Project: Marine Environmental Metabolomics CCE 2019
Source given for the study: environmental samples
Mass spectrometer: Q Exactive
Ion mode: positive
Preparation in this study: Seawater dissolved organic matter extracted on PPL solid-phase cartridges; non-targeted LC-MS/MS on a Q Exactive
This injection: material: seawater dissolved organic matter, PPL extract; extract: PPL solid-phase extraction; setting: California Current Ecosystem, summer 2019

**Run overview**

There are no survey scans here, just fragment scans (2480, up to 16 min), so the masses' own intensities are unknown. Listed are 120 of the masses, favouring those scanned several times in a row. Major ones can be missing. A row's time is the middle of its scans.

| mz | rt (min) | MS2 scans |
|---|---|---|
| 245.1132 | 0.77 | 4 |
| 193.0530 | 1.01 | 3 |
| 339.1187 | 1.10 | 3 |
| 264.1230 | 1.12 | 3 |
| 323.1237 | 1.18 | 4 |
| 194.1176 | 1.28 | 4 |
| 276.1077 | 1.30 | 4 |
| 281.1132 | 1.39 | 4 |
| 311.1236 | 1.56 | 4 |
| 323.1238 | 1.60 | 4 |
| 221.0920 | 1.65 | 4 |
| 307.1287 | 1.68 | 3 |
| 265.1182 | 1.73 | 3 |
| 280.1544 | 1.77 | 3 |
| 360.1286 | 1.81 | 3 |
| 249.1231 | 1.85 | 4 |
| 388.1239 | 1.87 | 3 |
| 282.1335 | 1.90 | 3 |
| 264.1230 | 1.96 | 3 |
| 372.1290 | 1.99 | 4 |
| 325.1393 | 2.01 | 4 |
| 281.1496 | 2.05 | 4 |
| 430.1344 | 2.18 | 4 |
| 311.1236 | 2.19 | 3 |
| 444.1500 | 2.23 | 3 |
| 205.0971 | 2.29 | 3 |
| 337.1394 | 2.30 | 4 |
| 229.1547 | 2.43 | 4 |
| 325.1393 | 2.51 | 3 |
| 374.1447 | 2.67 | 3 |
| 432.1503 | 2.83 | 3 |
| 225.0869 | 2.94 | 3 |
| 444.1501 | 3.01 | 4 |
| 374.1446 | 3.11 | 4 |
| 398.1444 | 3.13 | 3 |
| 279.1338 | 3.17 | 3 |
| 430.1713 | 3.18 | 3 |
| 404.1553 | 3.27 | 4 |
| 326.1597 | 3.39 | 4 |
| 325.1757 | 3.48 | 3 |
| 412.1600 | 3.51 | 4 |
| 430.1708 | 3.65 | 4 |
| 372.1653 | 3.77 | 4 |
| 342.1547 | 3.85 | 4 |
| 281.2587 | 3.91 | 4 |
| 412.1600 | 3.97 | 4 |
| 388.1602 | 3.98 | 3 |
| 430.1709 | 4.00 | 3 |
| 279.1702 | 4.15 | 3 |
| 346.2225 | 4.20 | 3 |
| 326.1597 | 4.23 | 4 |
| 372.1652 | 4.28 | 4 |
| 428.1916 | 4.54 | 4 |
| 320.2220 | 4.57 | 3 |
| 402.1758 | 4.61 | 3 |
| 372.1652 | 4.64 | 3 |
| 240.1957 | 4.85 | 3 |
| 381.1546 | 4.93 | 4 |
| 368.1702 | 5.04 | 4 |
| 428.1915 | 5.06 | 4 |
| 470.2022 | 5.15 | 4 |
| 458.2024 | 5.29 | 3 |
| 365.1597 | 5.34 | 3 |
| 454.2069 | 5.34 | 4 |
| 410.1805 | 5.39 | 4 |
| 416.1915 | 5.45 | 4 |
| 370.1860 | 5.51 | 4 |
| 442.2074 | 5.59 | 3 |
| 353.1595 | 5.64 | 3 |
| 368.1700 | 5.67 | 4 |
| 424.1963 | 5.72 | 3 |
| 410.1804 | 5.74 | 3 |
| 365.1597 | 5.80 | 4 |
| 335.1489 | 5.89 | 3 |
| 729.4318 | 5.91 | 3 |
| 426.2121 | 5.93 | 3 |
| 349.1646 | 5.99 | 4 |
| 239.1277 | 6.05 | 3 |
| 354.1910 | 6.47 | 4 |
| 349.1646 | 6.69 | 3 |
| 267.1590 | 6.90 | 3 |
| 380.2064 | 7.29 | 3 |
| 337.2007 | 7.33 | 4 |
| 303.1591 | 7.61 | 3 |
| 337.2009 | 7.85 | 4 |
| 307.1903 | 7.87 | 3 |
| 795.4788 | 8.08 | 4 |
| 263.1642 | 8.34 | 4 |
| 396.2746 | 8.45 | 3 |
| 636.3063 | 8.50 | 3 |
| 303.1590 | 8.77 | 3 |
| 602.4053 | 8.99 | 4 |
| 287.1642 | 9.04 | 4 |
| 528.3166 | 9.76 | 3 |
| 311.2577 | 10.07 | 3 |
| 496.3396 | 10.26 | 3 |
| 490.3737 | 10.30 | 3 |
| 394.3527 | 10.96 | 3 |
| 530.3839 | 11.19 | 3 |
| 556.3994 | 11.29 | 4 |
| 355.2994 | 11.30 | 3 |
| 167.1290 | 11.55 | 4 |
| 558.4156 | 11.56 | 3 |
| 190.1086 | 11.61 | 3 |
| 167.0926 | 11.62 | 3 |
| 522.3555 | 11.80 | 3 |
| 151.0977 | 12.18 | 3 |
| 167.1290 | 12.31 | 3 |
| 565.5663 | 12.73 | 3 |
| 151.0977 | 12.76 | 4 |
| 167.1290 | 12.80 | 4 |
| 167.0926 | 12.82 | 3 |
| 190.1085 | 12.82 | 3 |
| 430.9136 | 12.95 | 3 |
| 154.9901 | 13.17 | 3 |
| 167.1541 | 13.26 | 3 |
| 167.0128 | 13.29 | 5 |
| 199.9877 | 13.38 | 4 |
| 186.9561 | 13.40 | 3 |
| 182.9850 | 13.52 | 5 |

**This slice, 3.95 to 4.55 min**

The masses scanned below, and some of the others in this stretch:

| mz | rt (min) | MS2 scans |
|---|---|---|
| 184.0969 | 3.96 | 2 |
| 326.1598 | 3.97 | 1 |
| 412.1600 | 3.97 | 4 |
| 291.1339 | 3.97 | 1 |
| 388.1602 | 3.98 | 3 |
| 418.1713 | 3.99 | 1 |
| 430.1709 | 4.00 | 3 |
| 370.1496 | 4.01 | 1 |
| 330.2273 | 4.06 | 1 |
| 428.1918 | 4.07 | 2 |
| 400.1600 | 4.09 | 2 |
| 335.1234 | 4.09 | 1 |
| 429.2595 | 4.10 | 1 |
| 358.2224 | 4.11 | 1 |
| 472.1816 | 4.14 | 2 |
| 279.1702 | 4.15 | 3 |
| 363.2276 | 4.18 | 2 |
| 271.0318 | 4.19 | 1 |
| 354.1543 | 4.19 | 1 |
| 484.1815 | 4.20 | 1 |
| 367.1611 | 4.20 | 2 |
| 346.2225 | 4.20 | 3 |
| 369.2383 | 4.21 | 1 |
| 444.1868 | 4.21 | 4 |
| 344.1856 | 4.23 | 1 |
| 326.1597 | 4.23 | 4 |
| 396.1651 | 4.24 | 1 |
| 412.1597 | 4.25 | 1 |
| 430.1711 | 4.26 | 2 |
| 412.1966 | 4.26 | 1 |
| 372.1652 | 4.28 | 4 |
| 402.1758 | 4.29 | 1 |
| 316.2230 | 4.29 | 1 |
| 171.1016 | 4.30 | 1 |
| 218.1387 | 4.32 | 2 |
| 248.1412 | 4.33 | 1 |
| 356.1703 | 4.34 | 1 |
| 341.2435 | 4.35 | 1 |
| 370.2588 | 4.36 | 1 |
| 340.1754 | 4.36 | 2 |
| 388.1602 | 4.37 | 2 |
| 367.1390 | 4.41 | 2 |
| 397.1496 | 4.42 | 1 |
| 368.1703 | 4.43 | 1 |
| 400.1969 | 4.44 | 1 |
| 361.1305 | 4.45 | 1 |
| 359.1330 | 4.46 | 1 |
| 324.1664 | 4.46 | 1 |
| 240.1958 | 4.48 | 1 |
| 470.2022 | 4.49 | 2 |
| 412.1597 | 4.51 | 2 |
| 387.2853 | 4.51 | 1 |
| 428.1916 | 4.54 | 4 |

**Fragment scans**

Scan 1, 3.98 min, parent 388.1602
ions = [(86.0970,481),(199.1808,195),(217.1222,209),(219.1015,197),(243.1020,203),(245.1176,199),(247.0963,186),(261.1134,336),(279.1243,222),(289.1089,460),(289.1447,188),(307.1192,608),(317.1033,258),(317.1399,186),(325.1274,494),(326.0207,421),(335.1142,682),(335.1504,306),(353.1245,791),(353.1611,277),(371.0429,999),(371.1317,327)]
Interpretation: Ion formula C17H26NO9+; adduct and structure open. Likely class: Prenol lipids.
Fragment ions: 353.1245: C17H21O8+ (loss of H2O + NH3); 335.1142: C17H19O7+ (loss of 2 H2O + NH3); 317.1033: C17H17O6+; 307.1192: C16H19O6+; 279.1243: C15H19O5+; 261.1134: C15H17O4+; 247.0963: C14H15O4+; 245.1176: C15H17O3+; 243.1020: C15H15O3+; 219.1015: C13H15O3+; 217.1222: C14H17O2+

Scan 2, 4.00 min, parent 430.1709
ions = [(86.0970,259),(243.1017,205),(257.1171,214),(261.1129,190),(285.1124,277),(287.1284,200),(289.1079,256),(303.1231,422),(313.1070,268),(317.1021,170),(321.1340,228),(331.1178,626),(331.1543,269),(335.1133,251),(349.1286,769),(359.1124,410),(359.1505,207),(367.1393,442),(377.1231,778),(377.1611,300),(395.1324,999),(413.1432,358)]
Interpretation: Ion formula C19H28NO10+; adduct and structure open.
Fragment ions: 377.1231: C19H21O8+ (loss of 2 H2O + NH3); 367.1393: C18H23O8+ (loss of CH5NO2); 349.1286: C18H21O7+; 335.1133: C17H19O7+; 331.1178: C18H19O6+; 321.1340: C17H21O6+; 317.1021: C17H17O6+; 313.1070: C18H17O5+; 303.1231: C17H19O5+; 289.1079: C16H17O5+; 287.1284: C17H19O4+; 285.1124: C17H17O4+; 261.1129: C15H17O4+; 257.1171: C16H17O3+

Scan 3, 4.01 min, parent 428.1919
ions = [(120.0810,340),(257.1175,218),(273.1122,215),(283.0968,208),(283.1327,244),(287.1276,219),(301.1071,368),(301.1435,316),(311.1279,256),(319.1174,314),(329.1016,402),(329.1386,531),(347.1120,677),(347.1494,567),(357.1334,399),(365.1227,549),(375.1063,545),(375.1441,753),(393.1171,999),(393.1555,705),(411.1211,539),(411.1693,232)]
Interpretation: Ion formula C20H30NO9+; adduct and structure open.
Fragment ions: 393.1555: C20H25O8+ (loss of H2O + NH3); 375.1441: C20H23O7+ (loss of 2 H2O + NH3); 357.1334: C20H21O6+; 347.1494: C19H23O6+; 329.1386: C19H21O5+; 311.1279: C19H19O4+; 301.1435: C18H21O4+; 301.1071: C17H17O5+; 287.1276: C17H19O4+; 283.1327: C18H19O3+; 283.0968: C17H15O4+

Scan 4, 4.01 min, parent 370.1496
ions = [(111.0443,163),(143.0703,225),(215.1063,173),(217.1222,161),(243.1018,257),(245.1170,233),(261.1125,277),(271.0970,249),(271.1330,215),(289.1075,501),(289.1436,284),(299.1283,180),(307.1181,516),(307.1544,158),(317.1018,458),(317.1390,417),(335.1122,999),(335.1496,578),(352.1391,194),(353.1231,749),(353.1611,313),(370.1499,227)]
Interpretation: Ion C17H24NO8+, likely [M+NH4]+ of C17H20O8; structure open.
Fragment ions: 370.1499: precursor; 353.1231: C17H21O8+ (loss of NH3); 352.1391: C17H22NO7+ (loss of H2O); 307.1181: C16H19O6+ (loss of CH5NO2); 289.1075: C16H17O5+; 271.0970: C16H15O4+; 261.1125: C15H17O4+; 245.1170: C15H17O3+; 243.1018: C15H15O3+; 217.1222: C14H17O2+; 215.1063: C14H15O2+; 143.0703: C7H11O3+; 111.0443: C6H7O2+

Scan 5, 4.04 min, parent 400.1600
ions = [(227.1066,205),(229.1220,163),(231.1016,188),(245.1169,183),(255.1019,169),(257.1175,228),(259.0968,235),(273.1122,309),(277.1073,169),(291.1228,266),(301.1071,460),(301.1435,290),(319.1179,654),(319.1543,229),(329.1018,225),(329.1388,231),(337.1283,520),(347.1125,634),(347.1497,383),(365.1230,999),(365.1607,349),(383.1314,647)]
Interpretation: Ion C18H26NO9+, likely [M+NH4]+ of C18H22O9; structure open.
Fragment ions: 347.1125: C18H19O7+ (loss of 2 H2O + NH3); 337.1283: C17H21O7+ (loss of CH5NO2); 319.1179: C17H19O6+; 301.1071: C17H17O5+; 291.1228: C16H19O5+; 277.1073: C15H17O5+; 273.1122: C16H17O4+; 259.0968: C15H15O4+; 257.1175: C16H17O3+; 255.1019: C16H15O3+; 231.1016: C14H15O3+; 229.1220: C15H17O2+; 227.1066: C15H15O2+

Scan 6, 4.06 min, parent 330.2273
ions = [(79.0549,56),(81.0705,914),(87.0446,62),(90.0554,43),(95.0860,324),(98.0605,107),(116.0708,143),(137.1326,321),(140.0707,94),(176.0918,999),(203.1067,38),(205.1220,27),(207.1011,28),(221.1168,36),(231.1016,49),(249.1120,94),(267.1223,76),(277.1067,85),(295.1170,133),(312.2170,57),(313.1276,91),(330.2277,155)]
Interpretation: Ion C17H32NO5+, likely [M+H]+ of C17H31NO5; structure open.
Chance of each structure for C17H31NO5 [M+H]+: CC(C)=CCCC(C)=CCNC1CC(O)(CO)C(O)C(O)C1O, p=0.10; not listed, p=0.90
Fragment ions: 330.2277: precursor; 312.2170: C17H30NO4+ (loss of H2O); 176.0918: C7H14NO4+; 140.0707: C7H10NO2+; 137.1326: C10H17+; 116.0708: C5H10NO2+; 98.0605: C5H8NO+; 95.0860: C7H11+; 90.0554: C3H8NO2+; 87.0446: C4H7O2+; 81.0705: C6H9+; 79.0549: C6H7+

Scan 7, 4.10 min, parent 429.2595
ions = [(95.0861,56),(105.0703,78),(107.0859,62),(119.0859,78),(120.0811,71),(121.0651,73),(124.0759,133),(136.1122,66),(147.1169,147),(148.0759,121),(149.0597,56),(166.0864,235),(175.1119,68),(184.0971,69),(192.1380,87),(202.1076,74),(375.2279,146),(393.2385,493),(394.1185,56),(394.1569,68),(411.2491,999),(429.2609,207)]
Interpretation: Ion C21H37N2O7+, likely [M+H]+ of C21H36N2O7; structure open.
Fragment ions: 429.2609: precursor; 411.2491: C21H35N2O6+ (loss of H2O); 393.2385: C21H33N2O5+ (loss of 2 H2O); 375.2279: C21H31N2O4+ (loss of 3 H2O); 202.1076: C9H16NO4+; 192.1380: C12H18NO+; 184.0971: C9H14NO3+; 175.1119: C12H15O+; 166.0864: C9H12NO2+; 149.0597: C9H9O2+; 148.0759: C9H10NO+; 147.1169: C11H15+; 136.1122: C9H14N+; 124.0759: C7H10NO+; 121.0651: C8H9O+; 120.0811: C8H10N+; 119.0859: C9H11+; 107.0859: C8H11+; 105.0703: C8H9+; 95.0861: C7H11+

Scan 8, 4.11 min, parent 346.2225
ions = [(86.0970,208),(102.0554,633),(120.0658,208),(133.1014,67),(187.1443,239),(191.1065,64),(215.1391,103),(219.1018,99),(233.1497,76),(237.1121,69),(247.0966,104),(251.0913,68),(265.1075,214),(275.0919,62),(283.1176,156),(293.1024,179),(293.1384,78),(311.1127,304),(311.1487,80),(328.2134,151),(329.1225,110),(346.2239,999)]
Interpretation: Ion formula C17H32NO6+; adduct and structure open. A better scan would help confirm this.

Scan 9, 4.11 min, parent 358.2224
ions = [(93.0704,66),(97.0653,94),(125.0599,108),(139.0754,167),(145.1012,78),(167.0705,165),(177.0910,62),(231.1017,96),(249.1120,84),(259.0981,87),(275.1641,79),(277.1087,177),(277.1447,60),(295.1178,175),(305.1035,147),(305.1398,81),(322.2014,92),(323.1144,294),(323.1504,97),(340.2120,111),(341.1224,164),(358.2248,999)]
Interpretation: Precursor loses H2O to 340.2120, 2 H2O to 322.2014. Small ions: 125.0599 C7H9O2+, 97.0653 C6H9O+, 93.0704 C7H9+.

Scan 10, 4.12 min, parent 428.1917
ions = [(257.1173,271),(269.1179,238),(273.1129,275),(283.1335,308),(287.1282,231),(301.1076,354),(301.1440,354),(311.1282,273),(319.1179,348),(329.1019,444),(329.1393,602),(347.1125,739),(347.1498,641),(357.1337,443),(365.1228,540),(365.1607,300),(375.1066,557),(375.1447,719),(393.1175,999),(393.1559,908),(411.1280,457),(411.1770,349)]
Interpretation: Ion C20H30NO9+, likely [M+NH4]+ of C20H26O9; structure open.
Fragment ions: 393.1559: C20H25O8+ (loss of H2O + NH3); 375.1447: C20H23O7+ (loss of 2 H2O + NH3); 365.1607: C19H25O7+ (loss of CH5NO2); 357.1337: C20H21O6+; 347.1498: C19H23O6+; 347.1125: C18H19O7+; 329.1393: C19H21O5+; 319.1179: C17H19O6+; 311.1282: C19H19O4+; 301.1440: C18H21O4+; 301.1076: C17H17O5+; 287.1282: C17H19O4+; 283.1335: C18H19O3+; 269.1179: C17H17O3+

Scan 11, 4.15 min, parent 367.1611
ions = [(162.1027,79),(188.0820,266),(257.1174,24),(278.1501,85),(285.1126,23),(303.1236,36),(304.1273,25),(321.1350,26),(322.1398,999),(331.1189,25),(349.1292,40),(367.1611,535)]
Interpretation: Ion formula probably C16H23N4O6+.
Fragment ions: 367.1611: precursor; 322.1398: C15H20N3O5+ (loss of CH3NO); 278.1501: C14H20N3O3+ (loss of C2H3NO3); 188.0820: C10H10N3O+; 162.1027: C9H12N3+

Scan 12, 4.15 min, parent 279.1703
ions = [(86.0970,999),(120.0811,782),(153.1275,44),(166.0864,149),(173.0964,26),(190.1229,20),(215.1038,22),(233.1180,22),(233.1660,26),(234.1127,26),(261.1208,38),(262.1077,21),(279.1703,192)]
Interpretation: [M+H]+ of C15H22N2O3; a weak lead is H-Leu-Phe-OH, CC(C)CC(N)C(=O)NC(Cc1ccccc1)C(=O)O or something close to it. Likely class: Carboxylic acids and derivatives.
Chance of each structure for C15H22N2O3 [M+H]+: H-Leu-Phe-OH, CC(C)CC(N)C(=O)NC(Cc1ccccc1)C(=O)O, p=0.26; H-Ile-Phe, CCC(C)C(N)C(=O)NC(Cc1ccccc1)C(=O)O, p=0.07; not listed, p=0.67
Fragment ions: 279.1703: precursor; 166.0864: C9H12NO2+; 153.1275: C10H17O+; 120.0811: C8H10N+; 86.0970: C5H12N+

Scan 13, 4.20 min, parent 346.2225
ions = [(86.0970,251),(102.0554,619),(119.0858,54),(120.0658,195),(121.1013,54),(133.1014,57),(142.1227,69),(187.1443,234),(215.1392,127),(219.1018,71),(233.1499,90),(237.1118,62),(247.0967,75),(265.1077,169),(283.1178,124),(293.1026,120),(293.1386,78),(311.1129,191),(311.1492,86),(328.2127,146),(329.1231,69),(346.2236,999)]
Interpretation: Ion formula C17H32NO6+; adduct and structure open. A better scan would help confirm this.

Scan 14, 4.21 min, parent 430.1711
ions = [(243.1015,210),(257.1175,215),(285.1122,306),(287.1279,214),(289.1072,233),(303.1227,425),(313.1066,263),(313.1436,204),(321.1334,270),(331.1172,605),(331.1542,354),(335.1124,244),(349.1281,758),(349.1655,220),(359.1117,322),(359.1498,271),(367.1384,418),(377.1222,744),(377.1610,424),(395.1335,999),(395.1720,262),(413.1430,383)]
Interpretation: Ion C19H28NO10+, likely [M+NH4]+ of C19H24O10; structure open.

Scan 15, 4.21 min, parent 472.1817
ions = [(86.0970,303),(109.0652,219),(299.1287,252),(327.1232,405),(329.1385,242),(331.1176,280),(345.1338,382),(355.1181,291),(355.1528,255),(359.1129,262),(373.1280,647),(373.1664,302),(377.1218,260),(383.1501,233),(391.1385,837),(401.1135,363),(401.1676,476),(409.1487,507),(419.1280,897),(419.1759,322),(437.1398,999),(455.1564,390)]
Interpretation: Ion formula C21H30NO11+; adduct and structure open.

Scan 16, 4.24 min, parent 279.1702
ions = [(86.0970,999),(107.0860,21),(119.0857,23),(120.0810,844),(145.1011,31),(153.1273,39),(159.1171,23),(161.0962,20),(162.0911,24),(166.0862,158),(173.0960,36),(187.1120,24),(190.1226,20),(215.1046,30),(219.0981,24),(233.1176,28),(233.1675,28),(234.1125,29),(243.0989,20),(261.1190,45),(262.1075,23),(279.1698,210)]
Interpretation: [M+H]+ of C15H22N2O3; a weak lead is H-Leu-Phe-OH, CC(C)CC(N)C(=O)NC(Cc1ccccc1)C(=O)O or something close to it. Likely class: Carboxylic acids and derivatives.
Chance of each structure for C15H22N2O3 [M+H]+: H-Leu-Phe-OH, CC(C)CC(N)C(=O)NC(Cc1ccccc1)C(=O)O, p=0.26; H-Ile-Phe, CCC(C)C(N)C(=O)NC(Cc1ccccc1)C(=O)O, p=0.07; not listed, p=0.67
Fragment ions: 279.1698: precursor; 166.0862: C9H12NO2+; 120.0810: C8H10N+; 86.0970: C5H12N+

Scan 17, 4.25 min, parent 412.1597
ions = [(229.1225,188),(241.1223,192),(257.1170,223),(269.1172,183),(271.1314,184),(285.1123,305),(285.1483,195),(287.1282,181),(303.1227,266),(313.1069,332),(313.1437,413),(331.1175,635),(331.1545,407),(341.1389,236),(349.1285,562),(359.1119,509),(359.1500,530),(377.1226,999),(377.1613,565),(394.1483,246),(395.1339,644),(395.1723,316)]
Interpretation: Ion C19H26NO9+, likely [M+NH4]+ of C19H22O9; structure open.

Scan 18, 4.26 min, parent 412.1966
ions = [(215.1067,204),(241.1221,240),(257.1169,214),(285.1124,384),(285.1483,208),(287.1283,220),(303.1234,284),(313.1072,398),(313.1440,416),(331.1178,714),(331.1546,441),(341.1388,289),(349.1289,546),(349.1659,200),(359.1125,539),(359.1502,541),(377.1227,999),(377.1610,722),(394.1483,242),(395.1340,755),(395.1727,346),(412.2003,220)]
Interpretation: Ion C20H30NO8+, likely [M+NH4]+ of C20H26O8; structure open.
Fragment ions: 412.2003: precursor; 377.1610: C20H25O7+ (loss of H2O + NH3); 359.1502: C20H23O6+ (loss of 2 H2O + NH3); 349.1659: C19H25O6+ (loss of CH5NO2); 349.1289: C18H21O7+; 341.1388: C20H21O5+; 331.1546: C19H23O5+; 331.1178: C18H19O6+; 313.1440: C19H21O4+; 313.1072: C18H17O5+; 303.1234: C17H19O5+; 287.1283: C17H19O4+; 285.1483: C18H21O3+; 285.1124: C17H17O4+; 215.1067: C14H15O2+

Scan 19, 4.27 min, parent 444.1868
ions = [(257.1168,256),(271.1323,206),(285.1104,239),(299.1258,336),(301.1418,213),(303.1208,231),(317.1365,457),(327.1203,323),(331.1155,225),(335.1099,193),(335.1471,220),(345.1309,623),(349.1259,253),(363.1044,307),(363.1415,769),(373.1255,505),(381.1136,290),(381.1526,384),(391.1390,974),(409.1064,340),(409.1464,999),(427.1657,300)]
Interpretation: Ion formula C20H30NO10+; adduct and structure open. A better scan would help confirm this.

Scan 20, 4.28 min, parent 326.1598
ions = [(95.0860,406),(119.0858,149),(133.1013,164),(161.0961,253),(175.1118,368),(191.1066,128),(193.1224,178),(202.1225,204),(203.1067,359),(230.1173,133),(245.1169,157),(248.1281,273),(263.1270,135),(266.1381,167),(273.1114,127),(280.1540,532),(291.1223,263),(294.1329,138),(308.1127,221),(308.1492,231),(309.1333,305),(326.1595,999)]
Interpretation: Ion C16H24NO6+, likely [M+H]+ of C16H23NO6; structure open. Likely class: Carboxylic acids and derivatives.
Fragment ions: 326.1595: precursor; 309.1333: C16H21O6+ (loss of NH3); 308.1492: C16H22NO5+ (loss of H2O); 248.1281: C14H18NO3+ (loss of C2H6O3); 245.1169: C15H17O3+; 230.1173: C14H16NO2+; 203.1067: C13H15O2+; 202.1225: C13H16NO+; 193.1224: C12H17O2+; 191.1066: C12H15O2+; 175.1118: C12H15O+; 161.0961: C11H13O+; 119.0858: C9H11+; 95.0860: C7H11+

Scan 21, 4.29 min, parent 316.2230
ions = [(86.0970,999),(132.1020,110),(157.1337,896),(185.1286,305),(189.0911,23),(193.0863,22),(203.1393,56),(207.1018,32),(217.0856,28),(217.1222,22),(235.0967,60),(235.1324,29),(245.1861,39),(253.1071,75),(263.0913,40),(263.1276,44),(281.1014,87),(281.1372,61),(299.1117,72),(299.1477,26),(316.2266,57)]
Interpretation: Ion C15H30N3O4+, likely [M+H]+ of C15H29N3O4; structure open.
Chance of each structure for C15H29N3O4 [M+H]+: Leu-Ala-Leu, CC(C)CC(N)C(=O)NC(C)C(=O)NC(CC(C)C)C(=O)O, p=0.13; not listed, p=0.87
Fragment ions: 316.2266: precursor; 203.1393: C9H19N2O3+; 185.1286: C9H17N2O2+; 157.1337: C8H17N2O+; 132.1020: C6H14NO2+; 86.0970: C5H12N+

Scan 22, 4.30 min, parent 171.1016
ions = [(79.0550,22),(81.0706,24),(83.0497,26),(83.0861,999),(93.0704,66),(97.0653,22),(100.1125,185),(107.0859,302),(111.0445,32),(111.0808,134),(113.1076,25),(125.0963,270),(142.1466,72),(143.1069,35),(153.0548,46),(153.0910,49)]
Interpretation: Ion formula C9H15O3+; adduct and structure open. Likely class: Lactones.
Fragment ions: 153.0910: C9H13O2+ (loss of H2O); 125.0963: C8H13O+ (loss of CH2O2); 111.0808: C7H11O+ (loss of C2H4O2); 107.0859: C8H11+ (loss of CH2O2 + H2O); 93.0704: C7H9+ (loss of C2H6O3); 83.0861: C6H11+ (loss of C3H4O3)

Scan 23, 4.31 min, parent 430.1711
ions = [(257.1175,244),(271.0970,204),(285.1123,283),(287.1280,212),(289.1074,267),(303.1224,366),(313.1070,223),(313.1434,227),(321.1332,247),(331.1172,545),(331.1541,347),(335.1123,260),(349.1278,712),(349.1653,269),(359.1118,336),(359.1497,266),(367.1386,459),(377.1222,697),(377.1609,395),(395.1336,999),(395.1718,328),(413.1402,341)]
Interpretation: Ion C19H28NO10+, likely [M+NH4]+ of C19H24O10; structure open.

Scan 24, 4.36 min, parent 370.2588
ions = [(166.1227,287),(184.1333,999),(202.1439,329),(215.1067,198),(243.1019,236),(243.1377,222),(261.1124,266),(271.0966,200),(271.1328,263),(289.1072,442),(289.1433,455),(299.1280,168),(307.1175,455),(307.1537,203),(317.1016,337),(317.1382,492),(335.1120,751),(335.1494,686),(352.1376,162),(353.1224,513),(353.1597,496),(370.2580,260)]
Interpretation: Ion formula probably C20H36NO5+. Much of the strong signal is not assigned to this ion.

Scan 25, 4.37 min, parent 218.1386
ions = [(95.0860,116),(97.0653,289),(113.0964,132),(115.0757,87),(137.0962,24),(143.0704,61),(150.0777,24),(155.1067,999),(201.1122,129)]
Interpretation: Ion formula C10H20NO4+; adduct and structure open.
Fragment ions: 201.1122: C10H17O4+ (loss of NH3); 155.1067: C9H15O2+ (loss of CH5NO2); 143.0704: C7H11O3+ (loss of C3H9NO); 115.0757: C6H11O2+; 113.0964: C7H13O+; 97.0653: C6H9O+; 95.0860: C7H11+

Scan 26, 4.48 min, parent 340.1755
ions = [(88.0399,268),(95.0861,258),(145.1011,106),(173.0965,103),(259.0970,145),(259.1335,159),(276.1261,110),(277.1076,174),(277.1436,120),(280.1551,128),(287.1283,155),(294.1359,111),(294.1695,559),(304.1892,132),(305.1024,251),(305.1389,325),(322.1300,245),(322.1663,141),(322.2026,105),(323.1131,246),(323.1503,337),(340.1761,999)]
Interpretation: Ion formula C17H26NO6+; adduct and structure open.
Fragment ions: 340.1761: precursor; 323.1503: C17H23O6+ (loss of NH3); 322.1663: C17H24NO5+ (loss of H2O); 305.1389: C17H21O5+ (loss of H2O + NH3); 287.1283: C17H19O4+ (loss of 2 H2O + NH3); 280.1551: C15H22NO4+ (loss of C2H4O2); 277.1436: C16H21O4+ (loss of CH5NO2); 277.1076: C15H17O5+; 259.1335: C16H19O3+; 259.0970: C15H15O4+; 173.0965: C12H13O+; 95.0861: C7H11+; 88.0399: C3H6NO2+

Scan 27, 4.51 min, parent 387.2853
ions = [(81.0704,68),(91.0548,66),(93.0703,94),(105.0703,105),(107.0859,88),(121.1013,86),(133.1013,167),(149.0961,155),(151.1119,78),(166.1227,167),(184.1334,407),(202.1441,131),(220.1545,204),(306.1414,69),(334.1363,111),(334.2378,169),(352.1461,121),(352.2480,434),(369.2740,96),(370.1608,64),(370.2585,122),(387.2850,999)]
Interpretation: Ion formula C20H39N2O5+; adduct and structure open.
Fragment ions: 387.2850: precursor; 334.2378: C20H32NO3+ (loss of 2 H2O + NH3); 220.1545: C10H22NO4+; 202.1441: C10H20NO3+; 184.1334: C10H18NO2+; 166.1227: C10H16NO+; 151.1119: C10H15O+; 149.0961: C10H13O+; 107.0859: C8H11+; 105.0703: C8H9+; 93.0703: C7H9+; 91.0548: C7H7+; 81.0704: C6H9+

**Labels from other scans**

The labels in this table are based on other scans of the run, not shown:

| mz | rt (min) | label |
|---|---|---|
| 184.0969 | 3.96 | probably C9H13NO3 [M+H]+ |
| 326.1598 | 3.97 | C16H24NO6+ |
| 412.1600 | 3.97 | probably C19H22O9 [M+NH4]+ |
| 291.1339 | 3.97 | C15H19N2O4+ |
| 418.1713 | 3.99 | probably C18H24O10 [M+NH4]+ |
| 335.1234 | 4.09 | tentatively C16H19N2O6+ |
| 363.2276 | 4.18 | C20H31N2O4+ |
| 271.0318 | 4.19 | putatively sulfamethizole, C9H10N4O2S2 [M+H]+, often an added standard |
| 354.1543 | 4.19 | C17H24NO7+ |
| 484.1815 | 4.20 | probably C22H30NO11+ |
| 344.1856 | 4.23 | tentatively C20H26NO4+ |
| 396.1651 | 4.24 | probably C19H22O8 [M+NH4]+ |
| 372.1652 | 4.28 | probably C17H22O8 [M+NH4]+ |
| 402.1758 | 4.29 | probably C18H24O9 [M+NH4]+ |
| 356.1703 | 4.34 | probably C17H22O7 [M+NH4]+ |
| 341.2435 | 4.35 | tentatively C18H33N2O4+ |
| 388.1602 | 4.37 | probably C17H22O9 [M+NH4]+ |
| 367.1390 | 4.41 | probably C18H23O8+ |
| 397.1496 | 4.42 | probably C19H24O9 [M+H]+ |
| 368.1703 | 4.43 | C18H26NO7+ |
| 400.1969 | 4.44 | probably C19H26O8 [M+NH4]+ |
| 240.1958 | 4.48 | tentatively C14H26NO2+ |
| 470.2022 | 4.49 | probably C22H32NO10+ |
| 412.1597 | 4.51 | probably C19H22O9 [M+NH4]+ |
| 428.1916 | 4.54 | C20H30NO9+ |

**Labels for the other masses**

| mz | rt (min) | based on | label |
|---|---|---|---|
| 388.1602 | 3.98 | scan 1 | C17H26NO9+ |
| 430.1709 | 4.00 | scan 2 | C19H28NO10+ |
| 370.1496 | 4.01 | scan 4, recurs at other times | probably C17H20O8 [M+NH4]+ (perhaps background, or a peak's tail) |
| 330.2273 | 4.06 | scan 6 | probably C17H31NO5 [M+H]+ |
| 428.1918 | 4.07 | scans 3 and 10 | probably C20H26O9 [M+NH4]+ |
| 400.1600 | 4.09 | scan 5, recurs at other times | probably C18H22O9 [M+NH4]+ (perhaps background, or a peak's tail) |
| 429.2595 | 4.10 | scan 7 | probably C21H36N2O7 [M+H]+ |
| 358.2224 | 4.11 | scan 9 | not assigned |
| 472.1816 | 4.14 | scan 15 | probably C21H30NO11+ |
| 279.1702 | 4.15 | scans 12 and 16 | tentatively H-Leu-Phe-OH or an isomer, C15H22N2O3 [M+H]+ |
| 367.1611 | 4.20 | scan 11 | tentatively C16H23N4O6+ |
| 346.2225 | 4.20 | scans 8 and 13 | probably C17H32NO6+ |
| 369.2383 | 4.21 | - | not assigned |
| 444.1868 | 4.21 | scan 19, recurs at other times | probably C20H30NO10+ (perhaps background, or a peak's tail) |
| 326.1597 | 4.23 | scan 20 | probably C16H23NO6 [M+H]+ |
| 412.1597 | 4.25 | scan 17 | probably C19H22O9 [M+NH4]+ |
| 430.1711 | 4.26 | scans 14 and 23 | probably C19H24O10 [M+NH4]+ |
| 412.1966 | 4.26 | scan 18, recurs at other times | probably C20H26O8 [M+NH4]+ (perhaps background, or a peak's tail) |
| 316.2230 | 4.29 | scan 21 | probably C15H29N3O4 [M+H]+ |
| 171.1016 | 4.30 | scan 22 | C9H15O3+ |
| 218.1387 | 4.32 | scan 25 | C10H20NO4+ |
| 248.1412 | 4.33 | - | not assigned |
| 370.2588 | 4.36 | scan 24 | tentatively C20H36NO5+ (the spectrum may be mixed) |
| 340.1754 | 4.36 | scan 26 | C17H26NO6+ |
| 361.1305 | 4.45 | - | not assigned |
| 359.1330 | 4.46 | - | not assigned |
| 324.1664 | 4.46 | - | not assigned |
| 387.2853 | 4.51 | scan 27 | C20H39N2O5+ |